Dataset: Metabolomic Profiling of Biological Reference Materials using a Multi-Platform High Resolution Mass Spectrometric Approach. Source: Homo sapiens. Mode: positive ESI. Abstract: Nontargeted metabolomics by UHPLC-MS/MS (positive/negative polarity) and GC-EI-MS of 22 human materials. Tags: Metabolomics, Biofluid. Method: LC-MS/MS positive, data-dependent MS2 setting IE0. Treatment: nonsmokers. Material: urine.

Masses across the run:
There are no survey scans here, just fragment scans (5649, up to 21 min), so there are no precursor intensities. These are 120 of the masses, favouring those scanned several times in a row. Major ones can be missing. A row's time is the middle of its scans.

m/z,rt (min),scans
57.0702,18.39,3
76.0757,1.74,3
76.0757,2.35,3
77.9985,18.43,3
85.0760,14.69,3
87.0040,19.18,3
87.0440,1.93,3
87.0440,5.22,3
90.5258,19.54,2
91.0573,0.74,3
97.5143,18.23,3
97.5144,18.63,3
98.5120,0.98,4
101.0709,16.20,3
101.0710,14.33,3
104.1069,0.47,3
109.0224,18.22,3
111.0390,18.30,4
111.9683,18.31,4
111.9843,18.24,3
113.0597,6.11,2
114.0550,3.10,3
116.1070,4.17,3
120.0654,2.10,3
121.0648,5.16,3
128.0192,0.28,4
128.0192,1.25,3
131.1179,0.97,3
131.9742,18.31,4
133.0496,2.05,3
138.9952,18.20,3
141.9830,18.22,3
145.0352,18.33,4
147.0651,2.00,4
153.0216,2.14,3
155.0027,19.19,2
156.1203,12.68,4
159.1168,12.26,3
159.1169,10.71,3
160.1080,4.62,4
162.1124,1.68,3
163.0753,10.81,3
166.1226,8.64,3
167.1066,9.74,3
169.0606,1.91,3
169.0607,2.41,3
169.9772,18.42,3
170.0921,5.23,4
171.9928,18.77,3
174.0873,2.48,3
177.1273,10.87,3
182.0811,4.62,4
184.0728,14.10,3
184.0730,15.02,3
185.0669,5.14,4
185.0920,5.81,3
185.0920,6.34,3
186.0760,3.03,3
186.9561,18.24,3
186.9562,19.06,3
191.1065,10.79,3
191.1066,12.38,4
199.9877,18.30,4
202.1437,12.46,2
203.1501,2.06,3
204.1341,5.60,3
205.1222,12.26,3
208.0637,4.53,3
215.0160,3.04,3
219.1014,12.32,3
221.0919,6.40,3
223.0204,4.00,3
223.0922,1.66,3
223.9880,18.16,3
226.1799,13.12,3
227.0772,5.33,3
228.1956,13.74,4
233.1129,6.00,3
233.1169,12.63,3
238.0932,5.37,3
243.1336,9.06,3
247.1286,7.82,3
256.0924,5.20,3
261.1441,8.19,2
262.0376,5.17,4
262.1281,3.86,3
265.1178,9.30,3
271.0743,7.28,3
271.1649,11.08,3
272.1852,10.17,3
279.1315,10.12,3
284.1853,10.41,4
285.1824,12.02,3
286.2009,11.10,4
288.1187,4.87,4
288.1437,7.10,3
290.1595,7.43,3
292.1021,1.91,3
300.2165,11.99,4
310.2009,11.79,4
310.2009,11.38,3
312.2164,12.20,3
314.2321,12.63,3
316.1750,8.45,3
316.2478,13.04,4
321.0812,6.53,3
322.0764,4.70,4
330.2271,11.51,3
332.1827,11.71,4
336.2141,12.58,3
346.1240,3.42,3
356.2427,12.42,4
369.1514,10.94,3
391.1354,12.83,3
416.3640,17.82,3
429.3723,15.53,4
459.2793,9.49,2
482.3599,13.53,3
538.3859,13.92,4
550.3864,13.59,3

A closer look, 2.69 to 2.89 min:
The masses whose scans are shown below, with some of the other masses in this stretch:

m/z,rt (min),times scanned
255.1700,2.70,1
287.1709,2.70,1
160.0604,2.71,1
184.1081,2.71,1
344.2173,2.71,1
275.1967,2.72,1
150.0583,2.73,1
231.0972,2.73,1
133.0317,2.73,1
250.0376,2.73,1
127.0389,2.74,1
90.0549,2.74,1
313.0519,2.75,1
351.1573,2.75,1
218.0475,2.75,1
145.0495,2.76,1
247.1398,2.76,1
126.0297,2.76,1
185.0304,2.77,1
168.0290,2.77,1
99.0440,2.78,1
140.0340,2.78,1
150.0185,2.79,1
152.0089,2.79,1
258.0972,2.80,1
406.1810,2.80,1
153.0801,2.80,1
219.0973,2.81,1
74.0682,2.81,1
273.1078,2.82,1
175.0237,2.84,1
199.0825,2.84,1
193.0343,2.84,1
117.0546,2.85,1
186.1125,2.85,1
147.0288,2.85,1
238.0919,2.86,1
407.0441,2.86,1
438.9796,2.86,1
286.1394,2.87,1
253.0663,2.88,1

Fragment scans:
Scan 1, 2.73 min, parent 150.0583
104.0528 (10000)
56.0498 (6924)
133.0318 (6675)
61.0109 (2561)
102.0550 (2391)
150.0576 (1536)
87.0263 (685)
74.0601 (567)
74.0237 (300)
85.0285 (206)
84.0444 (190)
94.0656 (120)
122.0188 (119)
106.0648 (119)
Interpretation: Level 2: Methionine | C5H11NO2S | [M+H]+ | CSCCC(N)C(=O)O A positional isomer or stereoisomer could give the same spectrum. Class: Organic acids and derivatives > Carboxylic acids and derivatives.
Peaks:
56.0498 = C3H6N+
61.0109 = C2H5S+
74.0237 = C2H4NO2+
74.0601 = C3H8NO+
84.0444 = C4H6NO+
85.0285 = C4H5O2+
87.0263 = C4H7S+
102.0550 = C4H8NO2+
104.0528 = C4H10NS+
133.0318 = C5H9O2S+
150.0576 = C5H12NO2S+ (precursor)

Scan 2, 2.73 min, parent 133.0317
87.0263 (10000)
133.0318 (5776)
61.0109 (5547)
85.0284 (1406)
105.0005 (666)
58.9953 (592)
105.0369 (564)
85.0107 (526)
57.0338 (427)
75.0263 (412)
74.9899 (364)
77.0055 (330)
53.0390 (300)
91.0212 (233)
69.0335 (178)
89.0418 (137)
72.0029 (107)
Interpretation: Elutes with scan 1, and the two masses fit one molecule, C5H11NO2S, as [M+H]+ there and [M+H-NH3]+ here. So this ion is probably C5H9O2S+.
Peaks:
57.0338 = C3H5O+
58.9953 = C2H3S+
61.0109 = C2H5S+
75.0263 = C3H7S+
85.0107 = C4H5S+
85.0284 = C4H5O2+
87.0263 = C4H7S+
105.0005 = C3H5O2S+
105.0369 = C4H9OS+
133.0318 = C5H9O2S+ (precursor)

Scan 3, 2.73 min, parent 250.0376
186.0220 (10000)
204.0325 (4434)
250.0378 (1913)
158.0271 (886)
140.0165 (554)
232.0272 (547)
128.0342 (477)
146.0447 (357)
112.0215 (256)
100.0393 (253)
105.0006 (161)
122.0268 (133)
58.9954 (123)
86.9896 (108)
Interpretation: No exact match. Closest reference: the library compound, O=C(O)CCC(NC(CS)C(=O)O)C(=O)O ([M+H]+ 252.0536), shifted by -2.0157 (-H2). Ion C8H12NO6S+, neutral C8H11NO6S. Probably two fewer hydrogens (one more ring or double bond); the site is not known. The link is tentative.
Peaks:
58.9954 = C2H3S+
86.9896 = C3H3OS+
100.0393 = C4H6NO2+
105.0006 = C3H5O2S+
112.0215 = C5H6NS+
122.0268 = C3H8NO2S+
128.0342 = C5H6NO3+
140.0165 = C6H6NOS+
146.0447 = C5H8NO4+
158.0271 = C6H8NO2S+
186.0220 = C7H8NO3S+
204.0325 = C7H10NO4S+
232.0272 = C8H10NO5S+
250.0378 = C8H12NO6S+ (precursor)

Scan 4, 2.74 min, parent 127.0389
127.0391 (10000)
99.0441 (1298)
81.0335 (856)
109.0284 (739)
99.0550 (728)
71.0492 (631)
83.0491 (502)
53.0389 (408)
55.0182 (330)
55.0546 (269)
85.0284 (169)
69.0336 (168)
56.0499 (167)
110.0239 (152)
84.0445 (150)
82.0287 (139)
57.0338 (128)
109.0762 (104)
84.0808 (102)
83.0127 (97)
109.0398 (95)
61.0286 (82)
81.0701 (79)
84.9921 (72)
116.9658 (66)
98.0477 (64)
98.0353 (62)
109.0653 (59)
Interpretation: Ion formula C6H7O3+; adduct and structure open. (p = 1.00).
Peaks:
53.0389 = C4H5+
55.0182 = C3H3O+
55.0546 = C4H7+
57.0338 = C3H5O+
61.0286 = C2H5O2+
69.0336 = C4H5O+
71.0492 = C4H7O+
81.0335 = C5H5O+
83.0127 = C4H3O2+
83.0491 = C5H7O+
84.9921 = C3HO3+
85.0284 = C4H5O2+
99.0441 = C5H7O2+
109.0284 = C6H5O2+
127.0391 = C6H7O3+ (precursor)

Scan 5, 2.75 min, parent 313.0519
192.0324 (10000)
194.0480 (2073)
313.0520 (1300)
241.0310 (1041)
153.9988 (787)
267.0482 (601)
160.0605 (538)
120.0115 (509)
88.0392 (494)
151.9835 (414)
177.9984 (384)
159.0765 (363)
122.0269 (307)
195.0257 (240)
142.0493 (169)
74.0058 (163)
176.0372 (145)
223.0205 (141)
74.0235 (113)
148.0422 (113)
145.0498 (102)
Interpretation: Likely formula C9H16N2O6S2 ([M+H]+, ion C9H17N2O6S2+). (p = 0.98). Likely class: Carboxylic acids and derivatives.
Chance of each structure for C9H16N2O6S2 [M+H]+:
CC(O)C(=O)NC(CSSCC(N)C(=O)O)C(=O)O (in silico): 22%
other: 78%
Peaks:
88.0392 = C3H6NO2+
120.0115 = C3H6NO2S+
151.9835 = C3H6NO2S2+
153.9988 = C3H8NO2S2+
160.0605 = C6H10NO4+
192.0324 = C6H10NO4S+
194.0480 = C6H12NO4S+
241.0310 = C6H13N2O4S2+
313.0520 = C9H17N2O6S2+ (precursor)

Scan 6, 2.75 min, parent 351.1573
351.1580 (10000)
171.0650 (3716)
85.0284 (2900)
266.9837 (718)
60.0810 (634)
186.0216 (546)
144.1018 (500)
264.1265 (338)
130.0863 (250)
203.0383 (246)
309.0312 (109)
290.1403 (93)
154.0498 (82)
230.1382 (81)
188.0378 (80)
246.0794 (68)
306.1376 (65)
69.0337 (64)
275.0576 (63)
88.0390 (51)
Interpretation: Best ion formula, uncertain: C14H27N2O6S+. (p = 0.63).
Chance of each structure for C14H26N2O6S [M+H]+:
CC(CC(=O)OC(CC(=O)[O-])C[N+](C)(C)C)SCC(N)C(=O)O (in silico): 12%
other: 88%
Peaks:
60.0810 = C3H10N+
85.0284 = C4H5O2+
130.0863 = C6H12NO2+
144.1018 = C7H14NO2+
171.0650 = C8H11O4+
186.0216 = C7H8NO3S+
264.1265 = C11H22NO4S+
351.1580 = C14H27N2O6S+ (precursor)

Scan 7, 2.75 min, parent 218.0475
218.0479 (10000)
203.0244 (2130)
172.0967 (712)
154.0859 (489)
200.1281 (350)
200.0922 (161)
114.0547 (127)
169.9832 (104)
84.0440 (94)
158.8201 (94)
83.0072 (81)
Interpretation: Small ions: 154.0859 C8H12NO2+, 114.0547 C5H8NO2+. No confident formula. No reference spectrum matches.

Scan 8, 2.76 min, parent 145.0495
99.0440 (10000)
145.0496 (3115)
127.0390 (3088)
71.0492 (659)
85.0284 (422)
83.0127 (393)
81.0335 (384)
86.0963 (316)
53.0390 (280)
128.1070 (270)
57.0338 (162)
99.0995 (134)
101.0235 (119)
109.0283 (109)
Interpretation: Ion formula C6H9O4+; adduct and structure open. Possibly formed in the source. (p = 1.00).
Peaks:
71.0492 = C4H7O+
85.0284 = C4H5O2+
99.0440 = C5H7O2+
127.0390 = C6H7O3+
145.0496 = C6H9O4+ (precursor)

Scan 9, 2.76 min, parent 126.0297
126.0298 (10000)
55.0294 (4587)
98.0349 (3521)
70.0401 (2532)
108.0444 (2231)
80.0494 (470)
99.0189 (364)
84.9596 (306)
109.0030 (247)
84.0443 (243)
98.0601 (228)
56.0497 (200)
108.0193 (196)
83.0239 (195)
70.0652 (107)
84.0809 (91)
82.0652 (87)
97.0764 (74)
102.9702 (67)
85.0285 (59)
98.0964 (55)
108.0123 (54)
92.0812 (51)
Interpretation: Likely formula C4H3N3O2 ([M+H]+, ion C4H4N3O2+). (p = 0.98).
Chance of each structure for C4H3N3O2 [M+H]+:
5-iminopyrimidine-2,4-dione, N=C1C=NC(=O)NC1=O: 11%
NC1=NC(=O)C(=O)N=C1 (in silico): 4%
O=c1[nH]c2conc2[nH]1 (in silico): 3%
4,6-dihydroimidazo[4,5-d][1,3]oxazol-5-one, O=c1[nH]c2ncoc2[nH]1: 3%
other: 79%
Peaks:
55.0294 = C2H3N2+
83.0239 = C3H3N2O+
98.0349 = C3H4N3O+
99.0189 = C3H3N2O2+
108.0193 = C4H2N3O+
109.0030 = C4HN2O2+
126.0298 = C4H4N3O2+ (precursor)

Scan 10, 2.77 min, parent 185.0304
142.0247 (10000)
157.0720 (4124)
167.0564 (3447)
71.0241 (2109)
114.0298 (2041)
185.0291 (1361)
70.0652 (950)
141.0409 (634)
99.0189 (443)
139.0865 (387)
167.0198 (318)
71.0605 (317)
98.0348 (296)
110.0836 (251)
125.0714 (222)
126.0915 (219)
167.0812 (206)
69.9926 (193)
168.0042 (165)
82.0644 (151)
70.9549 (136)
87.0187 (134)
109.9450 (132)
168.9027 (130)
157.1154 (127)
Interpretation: Likely formula C5H4N4O4 ([M+H]+, ion C5H5N4O4+). (p = 0.91).
Chance of each structure for C5H4N4O4 [M+H]+:
5-Hydroxyisourate, O=C1N=C(O)C2(O)NC(O)=NC2=N1: 36%
1,3,6,8-Tetraazaspiro[4.4]nonane-2,4,7,9-tetrone, O=C1NC(=O)C2(N1)NC(=O)NC2=O: 22%
4-hydroxy-3,9-dihydropurine-2,6,8-trione, O=C1N=C2C(=O)NC(=O)NC2(O)N1: 10%
O=C1NC(=O)C23NC(=O)NC2(N1)O3: 7%
8,8-dihydroxy-3H-purine-2,6-dione, O=c1[nH]c(=O)c2c([nH]1)=NC(O)(O)N=2: 7%
other: 18%
Peaks:
71.0241 = C2H3N2O+
99.0189 = C3H3N2O2+
114.0298 = C3H4N3O2+
141.0409 = C4H5N4O2+
142.0247 = C4H4N3O3+
185.0291 = C5H5N4O4+ (precursor)

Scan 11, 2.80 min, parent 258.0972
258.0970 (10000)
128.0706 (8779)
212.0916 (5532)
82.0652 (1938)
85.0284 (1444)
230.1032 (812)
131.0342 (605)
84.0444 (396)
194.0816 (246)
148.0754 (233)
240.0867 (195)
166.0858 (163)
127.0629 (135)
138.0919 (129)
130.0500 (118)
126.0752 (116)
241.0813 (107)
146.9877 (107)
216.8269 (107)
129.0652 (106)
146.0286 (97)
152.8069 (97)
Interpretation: Likely formula C11H15NO6 ([M+H]+, ion C11H16NO6+). (p = 0.76). Likely class: Carboxylic acids and derivatives.
Chance of each structure for C11H15NO6 [M+H]+:
2-(2,7-dioxoazepan-1-yl)pentanedioic acid, O=C(O)CCC(C(=O)O)N1C(=O)CCCCC1=O: 44%
2-(4-methyl-2,6-dioxopiperidin-1-yl)pentanedioic acid, CC1CC(=O)N(C(CCC(=O)O)C(=O)O)C(=O)C1: 8%
other: 48%
Peaks:
82.0652 = C5H8N+
84.0444 = C4H6NO+
85.0284 = C4H5O2+
128.0706 = C6H10NO2+
131.0342 = C5H7O4+
212.0916 = C10H14NO4+
230.1032 = C10H16NO5+
258.0970 = C11H16NO6+ (precursor)

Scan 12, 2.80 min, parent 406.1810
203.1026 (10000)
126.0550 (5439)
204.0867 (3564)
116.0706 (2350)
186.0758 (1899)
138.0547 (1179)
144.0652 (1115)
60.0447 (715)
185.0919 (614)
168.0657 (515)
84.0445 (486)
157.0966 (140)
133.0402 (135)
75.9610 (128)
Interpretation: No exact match. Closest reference: Aspartylglycosamine, CC(=O)NC1C(NC(=O)CC(N)C(=O)O)OC(CO)C(O)C1O ([M+H]+ 336.1401), shifted by +70.0419 (+C4H6O). That gives C16H27N3O9 ([M+H]+). The link is tentative.
Peaks:
84.0445 = C4H6NO+
126.0550 = C6H8NO2+
138.0547 = C7H8NO2+
144.0652 = C6H10NO3+
157.0966 = C7H13N2O2+
168.0657 = C8H10NO3+
186.0758 = C8H12NO4+
203.1026 = C8H15N2O4+
204.0867 = C8H14NO5+

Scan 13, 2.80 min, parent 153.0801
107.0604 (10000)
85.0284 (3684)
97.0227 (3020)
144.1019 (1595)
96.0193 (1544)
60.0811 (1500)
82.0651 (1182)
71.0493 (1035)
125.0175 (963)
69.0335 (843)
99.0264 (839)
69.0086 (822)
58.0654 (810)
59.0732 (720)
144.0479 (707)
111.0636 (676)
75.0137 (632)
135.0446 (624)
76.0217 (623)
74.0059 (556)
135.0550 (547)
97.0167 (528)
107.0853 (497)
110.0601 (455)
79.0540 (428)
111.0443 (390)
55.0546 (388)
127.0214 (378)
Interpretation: Small ions: 85.0284 C4H5O2+, 82.0651 C5H8N+, 60.0811 C3H10N+, 58.0654 C3H8N+. No confident formula. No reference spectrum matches.

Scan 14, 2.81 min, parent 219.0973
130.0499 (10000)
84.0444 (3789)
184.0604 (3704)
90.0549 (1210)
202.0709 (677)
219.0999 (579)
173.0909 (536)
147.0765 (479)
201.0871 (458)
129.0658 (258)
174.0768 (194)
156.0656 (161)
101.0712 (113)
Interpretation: Likely formula C8H14N2O5 ([M+H]+, ion C8H15N2O5+). (p = 0.98). Likely class: Carboxylic acids and derivatives.
Chance of each structure for C8H14N2O5 [M+H]+:
N-lactoylglutamine, CC(O)C(=O)NC(CCC(N)=O)C(=O)O: 49%
other: 51%
Peaks:
84.0444 = C4H6NO+
90.0549 = C3H8NO2+
130.0499 = C5H8NO3+
147.0765 = C5H11N2O3+
184.0604 = C8H10NO4+
201.0871 = C8H13N2O4+
202.0709 = C8H12NO5+
219.0999 = C8H15N2O5+ (precursor)

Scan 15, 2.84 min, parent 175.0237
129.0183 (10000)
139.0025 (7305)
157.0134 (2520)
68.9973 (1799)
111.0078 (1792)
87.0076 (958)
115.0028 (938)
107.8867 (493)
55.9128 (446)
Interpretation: Ion formula C6H7O6+; adduct and structure open. (p = 1.00).
Peaks:
68.9973 = C3HO2+
87.0076 = C3H3O3+
111.0078 = C5H3O3+
115.0028 = C4H3O4+
129.0183 = C5H5O4+
157.0134 = C6H5O5+

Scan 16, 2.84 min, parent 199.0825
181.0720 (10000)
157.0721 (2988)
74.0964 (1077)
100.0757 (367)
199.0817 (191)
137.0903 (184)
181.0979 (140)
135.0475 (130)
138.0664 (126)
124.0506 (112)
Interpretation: Likely formula C7H10N4O3 ([M+H]+, ion C7H11N4O3+). (p = 1.00). Likely class: Organonitrogen compounds.
Peaks:
157.0721 = C5H9N4O2+
181.0720 = C7H9N4O2+
199.0817 = C7H11N4O3+ (precursor)

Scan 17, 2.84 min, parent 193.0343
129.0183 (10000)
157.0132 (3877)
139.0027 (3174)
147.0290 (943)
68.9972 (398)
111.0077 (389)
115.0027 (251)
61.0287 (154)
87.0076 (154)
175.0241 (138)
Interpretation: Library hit: Citric acid; C6H8O7; [M+H]+; O=C(O)CC(O)(CC(=O)O)C(=O)O. No standard was run, so an isomer is possible. Belongs to Carboxylic acids and derivatives.
Peaks:
68.9972 = C3HO2+
111.0077 = C5H3O3+
115.0027 = C4H3O4+
129.0183 = C5H5O4+
147.0290 = C5H7O5+
157.0132 = C6H5O5+

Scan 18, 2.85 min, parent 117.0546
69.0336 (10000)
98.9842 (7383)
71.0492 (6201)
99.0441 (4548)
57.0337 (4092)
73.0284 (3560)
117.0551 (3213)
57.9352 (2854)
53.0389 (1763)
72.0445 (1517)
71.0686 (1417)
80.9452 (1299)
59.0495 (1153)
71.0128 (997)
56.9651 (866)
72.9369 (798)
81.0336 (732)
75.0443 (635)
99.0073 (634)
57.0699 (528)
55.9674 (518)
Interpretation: Ion formula C5H9O3+; adduct and structure open. (p = 1.00).
Peaks:
53.0389 = C4H5+
57.0337 = C3H5O+
59.0495 = C3H7O+
69.0336 = C4H5O+
71.0128 = C3H3O2+
71.0492 = C4H7O+
73.0284 = C3H5O2+
75.0443 = C3H7O2+
81.0336 = C5H5O+
99.0441 = C5H7O2+
117.0551 = C5H9O3+ (precursor)

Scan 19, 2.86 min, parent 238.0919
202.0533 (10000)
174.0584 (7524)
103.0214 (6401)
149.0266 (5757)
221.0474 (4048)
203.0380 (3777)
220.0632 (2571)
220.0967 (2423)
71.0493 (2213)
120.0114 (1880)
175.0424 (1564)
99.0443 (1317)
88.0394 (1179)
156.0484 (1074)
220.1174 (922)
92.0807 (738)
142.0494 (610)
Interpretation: Best ion formula, uncertain: C8H16NO7+. This ion alone may not settle the call. Much of the strong signal is not assigned to this ion.

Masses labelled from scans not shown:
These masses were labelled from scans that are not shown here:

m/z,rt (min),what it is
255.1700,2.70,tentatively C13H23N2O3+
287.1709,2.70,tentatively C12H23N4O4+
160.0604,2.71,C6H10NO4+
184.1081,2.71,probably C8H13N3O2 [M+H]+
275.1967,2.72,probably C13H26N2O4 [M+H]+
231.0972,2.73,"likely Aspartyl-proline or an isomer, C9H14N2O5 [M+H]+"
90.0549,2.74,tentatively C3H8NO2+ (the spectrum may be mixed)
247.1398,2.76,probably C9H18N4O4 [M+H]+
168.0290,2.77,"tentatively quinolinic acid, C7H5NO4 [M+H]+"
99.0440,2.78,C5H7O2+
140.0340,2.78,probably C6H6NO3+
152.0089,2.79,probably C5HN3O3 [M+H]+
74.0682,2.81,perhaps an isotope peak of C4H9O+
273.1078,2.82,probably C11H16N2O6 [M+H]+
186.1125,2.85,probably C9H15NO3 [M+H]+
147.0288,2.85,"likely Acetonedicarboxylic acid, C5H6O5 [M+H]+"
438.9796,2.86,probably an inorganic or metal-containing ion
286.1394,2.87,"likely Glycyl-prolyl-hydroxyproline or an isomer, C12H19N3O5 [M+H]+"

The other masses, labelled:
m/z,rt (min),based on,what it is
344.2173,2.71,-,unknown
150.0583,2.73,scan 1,"putatively Methionine, C5H11NO2S [M+H]+"
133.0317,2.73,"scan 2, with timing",probably [M+H-NH3]+ of the molecule that gives 150.0583 (putatively Methionine)
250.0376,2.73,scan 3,probably C8H11NO6S [M+H]+
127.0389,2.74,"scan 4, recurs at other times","C6H7O3+ (perhaps background, or a peak's tail)"
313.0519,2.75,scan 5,probably C9H16N2O6S2 [M+H]+
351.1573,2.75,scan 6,tentatively C14H27N2O6S+
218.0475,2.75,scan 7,unknown
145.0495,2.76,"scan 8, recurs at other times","C6H9O4+ (perhaps background, or a peak's tail)"
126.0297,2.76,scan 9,probably C4H3N3O2 [M+H]+
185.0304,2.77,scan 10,probably C5H4N4O4 [M+H]+
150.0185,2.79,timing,probably [M+H-H2O]+ of the molecule that gives 168.0290 (tentatively quinolinic acid)
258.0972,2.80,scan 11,probably C11H15NO6 [M+H]+
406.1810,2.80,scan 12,probably C16H27N3O9 [M+H]+
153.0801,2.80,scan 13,unknown
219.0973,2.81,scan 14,probably C8H14N2O5 [M+H]+
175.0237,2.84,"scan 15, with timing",probably [M+H-H2O]+ of the molecule that gives 193.0343 (putatively Citric acid)
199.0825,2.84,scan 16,probably C7H10N4O3 [M+H]+
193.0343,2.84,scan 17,"putatively Citric acid, C6H8O7 [M+H]+"
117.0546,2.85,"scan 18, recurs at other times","C5H9O3+ (perhaps background, or a peak's tail)"
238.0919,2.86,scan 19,tentatively C8H16NO7+ (the spectrum may be mixed)
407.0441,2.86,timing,probably [2M+Na]+ of the molecule that gives 193.0343 (putatively Citric acid)
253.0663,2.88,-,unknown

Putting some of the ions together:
- At 2.73 min, 2 masses probably come from one molecule, putatively Methionine (C5H11NO2S): 150.0583 [M+H]+ and 133.0317 [M+H-NH3]+.
- At 2.77 min, 2 masses probably come from one molecule, tentatively quinolinic acid (C7H5NO4): 168.0290 [M+H]+ and 150.0185 [M+H-H2O]+.
- At 2.84 min, 3 masses probably come from one molecule, putatively Citric acid (C6H8O7): 193.0343 [M+H]+, 175.0237 [M+H-H2O]+ and 407.0441 [2M+Na]+.